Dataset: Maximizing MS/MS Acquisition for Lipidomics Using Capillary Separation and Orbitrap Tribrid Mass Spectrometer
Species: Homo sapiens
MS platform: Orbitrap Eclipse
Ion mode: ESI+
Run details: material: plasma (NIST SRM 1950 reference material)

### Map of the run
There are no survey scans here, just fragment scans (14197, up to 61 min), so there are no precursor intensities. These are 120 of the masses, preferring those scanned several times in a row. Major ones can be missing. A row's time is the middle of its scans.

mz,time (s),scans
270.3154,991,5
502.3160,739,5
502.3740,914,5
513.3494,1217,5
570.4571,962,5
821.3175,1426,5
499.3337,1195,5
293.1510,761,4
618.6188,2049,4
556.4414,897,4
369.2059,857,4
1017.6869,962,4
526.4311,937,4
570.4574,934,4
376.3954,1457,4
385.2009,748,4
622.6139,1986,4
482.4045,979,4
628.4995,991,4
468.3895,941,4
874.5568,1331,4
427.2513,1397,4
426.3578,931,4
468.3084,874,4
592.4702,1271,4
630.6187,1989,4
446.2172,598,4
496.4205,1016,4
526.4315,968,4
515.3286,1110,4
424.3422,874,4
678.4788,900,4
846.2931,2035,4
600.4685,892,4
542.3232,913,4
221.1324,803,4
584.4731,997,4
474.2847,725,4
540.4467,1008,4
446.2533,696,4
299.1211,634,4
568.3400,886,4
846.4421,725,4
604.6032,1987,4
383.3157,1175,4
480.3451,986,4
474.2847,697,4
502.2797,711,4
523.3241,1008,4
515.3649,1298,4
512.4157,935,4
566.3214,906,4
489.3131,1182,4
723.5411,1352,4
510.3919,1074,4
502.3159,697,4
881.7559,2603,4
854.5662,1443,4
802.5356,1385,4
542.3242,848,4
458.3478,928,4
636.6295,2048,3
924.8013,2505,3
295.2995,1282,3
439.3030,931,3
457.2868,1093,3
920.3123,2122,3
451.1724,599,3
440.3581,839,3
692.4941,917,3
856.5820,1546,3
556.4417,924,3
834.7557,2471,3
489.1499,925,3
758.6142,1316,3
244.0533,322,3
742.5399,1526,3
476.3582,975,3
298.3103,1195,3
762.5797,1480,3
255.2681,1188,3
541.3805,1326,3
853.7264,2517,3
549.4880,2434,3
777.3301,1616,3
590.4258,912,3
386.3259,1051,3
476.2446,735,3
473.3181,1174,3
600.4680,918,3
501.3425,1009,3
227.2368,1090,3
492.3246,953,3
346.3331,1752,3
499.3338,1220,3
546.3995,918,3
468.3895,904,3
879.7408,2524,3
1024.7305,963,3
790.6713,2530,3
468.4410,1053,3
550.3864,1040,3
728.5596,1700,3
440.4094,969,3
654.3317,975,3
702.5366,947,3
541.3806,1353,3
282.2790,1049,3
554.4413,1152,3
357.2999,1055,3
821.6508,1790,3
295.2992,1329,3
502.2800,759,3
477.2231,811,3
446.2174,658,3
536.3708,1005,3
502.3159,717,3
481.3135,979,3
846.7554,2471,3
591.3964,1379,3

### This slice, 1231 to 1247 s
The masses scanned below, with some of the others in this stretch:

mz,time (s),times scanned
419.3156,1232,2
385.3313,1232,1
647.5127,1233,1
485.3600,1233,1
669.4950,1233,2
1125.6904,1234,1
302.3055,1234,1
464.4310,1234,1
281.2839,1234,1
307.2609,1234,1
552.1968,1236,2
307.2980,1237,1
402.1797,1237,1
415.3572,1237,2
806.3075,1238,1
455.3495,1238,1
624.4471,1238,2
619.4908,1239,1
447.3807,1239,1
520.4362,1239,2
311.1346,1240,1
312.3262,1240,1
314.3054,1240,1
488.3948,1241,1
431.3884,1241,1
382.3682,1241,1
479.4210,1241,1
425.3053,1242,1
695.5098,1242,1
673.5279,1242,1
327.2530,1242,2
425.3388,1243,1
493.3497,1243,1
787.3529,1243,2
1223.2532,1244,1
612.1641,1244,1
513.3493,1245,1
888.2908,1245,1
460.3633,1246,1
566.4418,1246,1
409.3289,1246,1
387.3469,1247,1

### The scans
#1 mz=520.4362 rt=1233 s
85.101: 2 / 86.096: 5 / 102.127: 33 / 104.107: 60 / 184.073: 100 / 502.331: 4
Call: Precursor ion composition C32H58NO4+; no structure assigned.

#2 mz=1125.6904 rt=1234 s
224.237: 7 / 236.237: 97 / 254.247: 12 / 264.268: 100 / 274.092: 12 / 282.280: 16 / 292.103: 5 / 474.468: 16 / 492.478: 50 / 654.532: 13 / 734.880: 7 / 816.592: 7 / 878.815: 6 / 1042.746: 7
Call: Ion C55H101N2O21+, likely [M+H]+ of C55H100N2O21; structure open. Likely class: Sphingolipids.
Structure candidates for C55H100N2O21 [M+H]+, most likely first:
CCCCCCCCCCCC=CC(O)C(COC1OC(CO)C(OC2OC(CO)C(O)C(OC3(C(=O)O)CC(O)C(NC(C)=O)C(C(O)C(O)CO)O3)C2O)C(O)C1O)NC(=O)CCCCCCCCCCCCCCC: 0.27
GM3 d18:1/14:0, CCCCCCCCCCCCCC=CC(O)C(COC1OC(CO)C(OC2OC(CO)C(O)C(OC3(C(=O)O)CC(O)C(NC(C)=O)C(C(O)C(O)CO)O3)C2O)C(O)C1O)NC(=O)CCCCCCCCCCCCC: 0.18
something else: 0.55

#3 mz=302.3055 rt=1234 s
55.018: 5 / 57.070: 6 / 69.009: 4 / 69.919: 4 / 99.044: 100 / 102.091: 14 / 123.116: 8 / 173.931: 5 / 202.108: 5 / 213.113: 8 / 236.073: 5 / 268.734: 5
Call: Ion C18H40NO2+, likely [M+NH4]+ of C18H36O2; structure open.

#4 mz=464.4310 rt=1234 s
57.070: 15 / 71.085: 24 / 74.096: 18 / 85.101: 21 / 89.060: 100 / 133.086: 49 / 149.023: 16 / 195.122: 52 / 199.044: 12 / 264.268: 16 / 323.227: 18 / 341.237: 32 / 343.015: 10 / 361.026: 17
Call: Tentatively 2-[2-[2-(2-octadecoxyethoxy)ethoxy]ethoxy]ethanol, CCCCCCCCCCCCCCCCCCOCCOCCOCCOCCO or a related isomer (C26H54O5, [M+NH4]+). Likely class: Organooxygen compounds.

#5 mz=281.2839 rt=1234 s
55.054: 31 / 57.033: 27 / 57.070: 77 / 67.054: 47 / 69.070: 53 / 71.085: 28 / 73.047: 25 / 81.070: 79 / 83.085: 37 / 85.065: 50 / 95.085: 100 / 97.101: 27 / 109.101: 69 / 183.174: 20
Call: Ion formula C19H37O+; adduct and structure open.

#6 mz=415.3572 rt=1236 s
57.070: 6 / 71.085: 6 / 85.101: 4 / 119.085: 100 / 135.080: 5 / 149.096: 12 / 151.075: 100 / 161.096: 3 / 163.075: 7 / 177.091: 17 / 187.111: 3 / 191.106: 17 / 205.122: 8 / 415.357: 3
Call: Ion formula C28H47O2+; adduct and structure open.

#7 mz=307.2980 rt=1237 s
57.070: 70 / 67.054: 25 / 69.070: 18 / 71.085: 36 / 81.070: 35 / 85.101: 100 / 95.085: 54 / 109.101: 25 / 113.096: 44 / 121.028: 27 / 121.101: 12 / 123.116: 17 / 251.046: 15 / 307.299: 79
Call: Ion formula C21H39O+; adduct and structure open.

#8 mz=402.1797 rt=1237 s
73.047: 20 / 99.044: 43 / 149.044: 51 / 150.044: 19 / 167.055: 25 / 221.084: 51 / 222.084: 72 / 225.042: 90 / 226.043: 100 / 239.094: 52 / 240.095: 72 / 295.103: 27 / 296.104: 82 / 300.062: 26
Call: Low-mass fragments fit 149.044 C5H9O5+, 99.044 C5H7O2+. Formula: undetermined. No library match.

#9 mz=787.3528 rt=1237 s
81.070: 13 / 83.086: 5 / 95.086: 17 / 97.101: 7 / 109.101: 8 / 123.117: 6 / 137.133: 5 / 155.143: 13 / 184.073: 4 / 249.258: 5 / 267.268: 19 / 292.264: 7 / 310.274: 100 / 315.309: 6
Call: Low-mass fragments fit 155.143 C10H19O+, 109.101 C8H13+, 97.101 C7H13+, 95.086 C7H11+, 81.070 C6H9+. Formula: undetermined. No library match.

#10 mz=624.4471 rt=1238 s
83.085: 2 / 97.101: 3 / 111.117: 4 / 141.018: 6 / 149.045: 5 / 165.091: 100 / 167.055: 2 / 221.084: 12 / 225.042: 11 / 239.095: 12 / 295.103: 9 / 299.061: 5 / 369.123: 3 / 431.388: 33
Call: Ion C35H62NO8+, likely [M+NH4]+ of C35H58O8; structure open. Likely class: Prenol lipids.
Structure candidates for C35H58O8 [M+NH4]+, most likely first:
Cc1c(C)c2c(c(C)c1OC1OC(C(=O)O)C(O)C(O)C1O)CCC(C)(CCCC(C)CCCC(C)CCCC(C)C)O2 (in silico): 0.21
something else: 0.79

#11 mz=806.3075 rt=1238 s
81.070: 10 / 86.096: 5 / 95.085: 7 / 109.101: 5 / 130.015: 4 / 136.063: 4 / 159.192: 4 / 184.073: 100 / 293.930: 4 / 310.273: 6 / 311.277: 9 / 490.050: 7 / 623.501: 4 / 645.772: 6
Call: Low-mass fragments fit 95.085 C7H11+, 86.096 C5H12N+, 81.070 C6H9+. Formula: undetermined. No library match.

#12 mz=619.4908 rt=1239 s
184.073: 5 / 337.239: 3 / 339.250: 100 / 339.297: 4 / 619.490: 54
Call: Best ion formula, uncertain: C36H68NaO6+.

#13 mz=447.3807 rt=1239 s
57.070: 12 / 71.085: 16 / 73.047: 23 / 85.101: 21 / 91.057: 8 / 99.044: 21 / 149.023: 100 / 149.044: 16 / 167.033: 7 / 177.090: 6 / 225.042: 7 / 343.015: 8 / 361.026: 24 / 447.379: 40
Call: Low-mass fragments fit 149.044 C5H9O5+, 99.044 C5H7O2+, 85.101 C6H13+, 71.085 C5H11+, 57.070 C4H9+. Formula: undetermined. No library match.

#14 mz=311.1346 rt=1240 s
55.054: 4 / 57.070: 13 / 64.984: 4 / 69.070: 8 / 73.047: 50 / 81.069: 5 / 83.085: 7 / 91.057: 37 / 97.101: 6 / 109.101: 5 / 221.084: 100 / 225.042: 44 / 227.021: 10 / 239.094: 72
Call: Likely siloxane background ion.

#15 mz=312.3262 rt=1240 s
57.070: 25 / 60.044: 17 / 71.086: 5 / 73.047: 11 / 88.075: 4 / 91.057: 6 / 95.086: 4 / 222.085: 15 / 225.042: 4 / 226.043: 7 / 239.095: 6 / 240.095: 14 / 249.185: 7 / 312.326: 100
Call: Ion C20H42NO+, likely [M+H]+ of C20H41NO; structure open.

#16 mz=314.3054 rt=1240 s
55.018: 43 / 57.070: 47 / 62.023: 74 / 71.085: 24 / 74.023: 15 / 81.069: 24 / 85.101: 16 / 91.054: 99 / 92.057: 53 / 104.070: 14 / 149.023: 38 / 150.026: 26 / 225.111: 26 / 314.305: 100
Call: Ion C19H40NO2+, likely [M+H]+ of C19H39NO2; structure open.

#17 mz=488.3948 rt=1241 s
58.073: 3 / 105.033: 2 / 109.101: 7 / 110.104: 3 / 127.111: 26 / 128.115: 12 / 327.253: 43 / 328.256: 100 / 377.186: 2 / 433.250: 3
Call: Ion formula C27H54NO6+; adduct and structure open. Some main peaks are unassigned, so the spectrum may be mixed.

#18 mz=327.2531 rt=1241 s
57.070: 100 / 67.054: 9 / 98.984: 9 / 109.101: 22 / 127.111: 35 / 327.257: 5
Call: Best ion formula, uncertain: C19H35O4+.

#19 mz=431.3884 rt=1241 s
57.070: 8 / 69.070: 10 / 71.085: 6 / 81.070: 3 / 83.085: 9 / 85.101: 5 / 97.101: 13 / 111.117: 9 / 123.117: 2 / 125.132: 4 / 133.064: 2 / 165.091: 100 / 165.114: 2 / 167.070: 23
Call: Ion formula C29H51O2+; adduct and structure open. Likely class: Prenol lipids.

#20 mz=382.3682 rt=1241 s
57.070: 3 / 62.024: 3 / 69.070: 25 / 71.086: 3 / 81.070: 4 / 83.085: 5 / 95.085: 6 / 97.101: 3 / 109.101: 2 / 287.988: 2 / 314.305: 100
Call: Ion formula C24H48NO2+; adduct and structure open.

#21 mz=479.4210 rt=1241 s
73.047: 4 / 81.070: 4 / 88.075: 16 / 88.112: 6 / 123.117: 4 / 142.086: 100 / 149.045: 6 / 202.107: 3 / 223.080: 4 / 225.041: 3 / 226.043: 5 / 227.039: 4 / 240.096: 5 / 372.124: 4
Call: Low-mass fragments fit 142.086 C7H12NO2+, 88.112 C5H14N+, 88.075 C4H10NO+. Ranked ion formulas (unconfirmed): C29H55N2O3+ 0.46. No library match.

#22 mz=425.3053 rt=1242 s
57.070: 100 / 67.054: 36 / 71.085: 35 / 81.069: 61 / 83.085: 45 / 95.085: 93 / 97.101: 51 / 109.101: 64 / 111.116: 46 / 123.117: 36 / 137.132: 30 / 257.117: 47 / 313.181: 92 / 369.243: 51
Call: Best ion formula, uncertain: C28H41O3+.

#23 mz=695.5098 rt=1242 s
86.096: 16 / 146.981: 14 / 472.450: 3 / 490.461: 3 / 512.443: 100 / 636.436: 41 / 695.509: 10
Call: Ion C37H73N2NaO6P+, likely [M+Na]+ of C37H73N2O6P; structure open. Likely class: Sphingolipids.

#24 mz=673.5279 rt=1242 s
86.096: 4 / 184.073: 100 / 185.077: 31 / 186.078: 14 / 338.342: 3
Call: Comes out with scan 23, and together they fit one molecule, C37H73N2O6P, as [M+Na]+ there and [M+H]+ here. SM 32:2;O2, C37H73N2O6P, [M+H]+; sphingomyelin by its class-specific fragments. Only the total of carbons and double bonds is known.

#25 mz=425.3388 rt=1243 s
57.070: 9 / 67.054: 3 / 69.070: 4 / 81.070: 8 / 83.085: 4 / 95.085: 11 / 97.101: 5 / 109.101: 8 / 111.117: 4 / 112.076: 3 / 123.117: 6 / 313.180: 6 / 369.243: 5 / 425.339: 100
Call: Low-mass fragments fit 123.117 C9H15+, 109.101 C8H13+, 95.085 C7H11+, 81.070 C6H9+, 57.070 C4H9+. Ranked ion formulas (unconfirmed): C24H45N2O4+ 0.31. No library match.

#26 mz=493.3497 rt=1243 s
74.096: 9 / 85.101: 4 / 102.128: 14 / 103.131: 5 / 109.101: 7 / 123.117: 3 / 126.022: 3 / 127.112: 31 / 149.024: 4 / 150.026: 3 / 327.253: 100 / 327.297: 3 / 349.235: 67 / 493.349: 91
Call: Best ion formula, uncertain: C27H50NaO6+.

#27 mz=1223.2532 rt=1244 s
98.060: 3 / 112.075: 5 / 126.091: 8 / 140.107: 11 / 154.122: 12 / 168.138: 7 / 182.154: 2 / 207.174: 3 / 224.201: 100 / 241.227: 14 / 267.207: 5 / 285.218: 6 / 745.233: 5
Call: Low-mass fragments fit 168.138 C10H18NO+, 154.122 C9H16NO+, 140.107 C8H14NO+, 126.091 C7H12NO+, 112.075 C6H10NO+. Formula: undetermined. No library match.

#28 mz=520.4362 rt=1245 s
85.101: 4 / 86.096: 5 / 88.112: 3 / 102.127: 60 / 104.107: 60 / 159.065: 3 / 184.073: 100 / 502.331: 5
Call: Low-mass fragments fit 104.107 C5H14NO+, 102.127 C6H16N+. Often a marker: 104.107 (choline); isomers are possible. Formula: undetermined. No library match.

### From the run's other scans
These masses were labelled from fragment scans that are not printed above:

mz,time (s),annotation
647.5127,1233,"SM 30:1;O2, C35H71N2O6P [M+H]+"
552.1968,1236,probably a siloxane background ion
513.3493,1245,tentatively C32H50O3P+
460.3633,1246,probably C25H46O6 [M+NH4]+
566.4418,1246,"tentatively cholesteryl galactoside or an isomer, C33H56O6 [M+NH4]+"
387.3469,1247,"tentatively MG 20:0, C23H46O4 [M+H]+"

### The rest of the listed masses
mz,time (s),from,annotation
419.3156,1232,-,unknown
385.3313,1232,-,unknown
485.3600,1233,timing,"probably [M+K]+ of the molecule that gives 464.4310 (C26H54O5), usually a lab contaminant"
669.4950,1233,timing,probably [M+Na]+ of the molecule that gives 647.5127 (SM 30:1;O2)
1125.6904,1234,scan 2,probably C55H100N2O21 [M+H]+
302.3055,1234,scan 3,probably C18H36O2 [M+NH4]+
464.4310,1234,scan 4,"tentatively 2-[2-[2-(2-octadecoxyethoxy)ethoxy]ethoxy]ethanol or an isomer, C26H54O5 [M+NH4]+, usually a lab contaminant"
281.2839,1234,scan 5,C19H37O+
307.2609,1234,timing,probably [M+Na]+ of the molecule that gives 302.3055 (C18H36O2)
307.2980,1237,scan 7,C21H39O+
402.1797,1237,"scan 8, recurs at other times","unknown (perhaps background, or a peak's tail)"
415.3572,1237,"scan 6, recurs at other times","C28H47O2+ (perhaps background, or a peak's tail)"
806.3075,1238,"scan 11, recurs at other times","unknown (perhaps background, or a peak's tail)"
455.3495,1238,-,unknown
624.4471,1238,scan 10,probably C35H58O8 [M+NH4]+
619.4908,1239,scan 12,tentatively C36H68NaO6+
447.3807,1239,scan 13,unknown
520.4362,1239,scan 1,C32H58NO4+
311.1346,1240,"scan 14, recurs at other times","probably a siloxane background ion (perhaps background, or a peak's tail)"
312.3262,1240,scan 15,probably C20H41NO [M+H]+
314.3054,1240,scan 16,probably C19H39NO2 [M+H]+
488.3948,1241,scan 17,probably C27H54NO6+ (the spectrum may be mixed)
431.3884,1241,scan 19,C29H51O2+
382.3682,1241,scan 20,C24H48NO2+
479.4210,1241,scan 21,unknown
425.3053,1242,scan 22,tentatively C28H41O3+
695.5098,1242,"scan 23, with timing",probably [M+Na]+ of the molecule that gives 673.5279 (SM 32:2;O2)
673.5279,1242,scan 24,"SM 32:2;O2, C37H73N2O6P [M+H]+"
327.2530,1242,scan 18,tentatively C19H35O4+
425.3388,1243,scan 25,unknown
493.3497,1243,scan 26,tentatively C27H50NaO6+
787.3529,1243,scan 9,unknown
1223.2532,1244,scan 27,unknown
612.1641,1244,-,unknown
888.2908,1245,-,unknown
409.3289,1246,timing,probably [M+Na]+ of the molecule that gives 387.3469 (tentatively MG 20:0)

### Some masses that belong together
- At 1233 s, 2 masses probably come from one molecule, SM 30:1;O2 (C35H71N2O6P): 647.5127 [M+H]+ and 669.4950 [M+Na]+.
- At 1234 s, 2 masses probably come from one molecule, C18H36O2: 302.3055 [M+NH4]+ and 307.2609 [M+Na]+.
- At 1234 s, 2 masses probably come from one molecule, tentatively 2-[2-[2-(2-octadecoxyethoxy)ethoxy]ethoxy]ethanol or an isomer (C26H54O5), usually a lab contaminant: 464.4310 [M+NH4]+ and 485.3600 [M+K]+.
- At 1242 s, 2 masses probably come from one molecule, SM 32:2;O2 (C37H73N2O6P): 673.5279 [M+H]+ and 695.5098 [M+Na]+.
- At 1247 s, 2 masses probably come from one molecule, tentatively MG 20:0 (C23H46O4): 387.3469 [M+H]+ and 409.3289 [M+Na]+.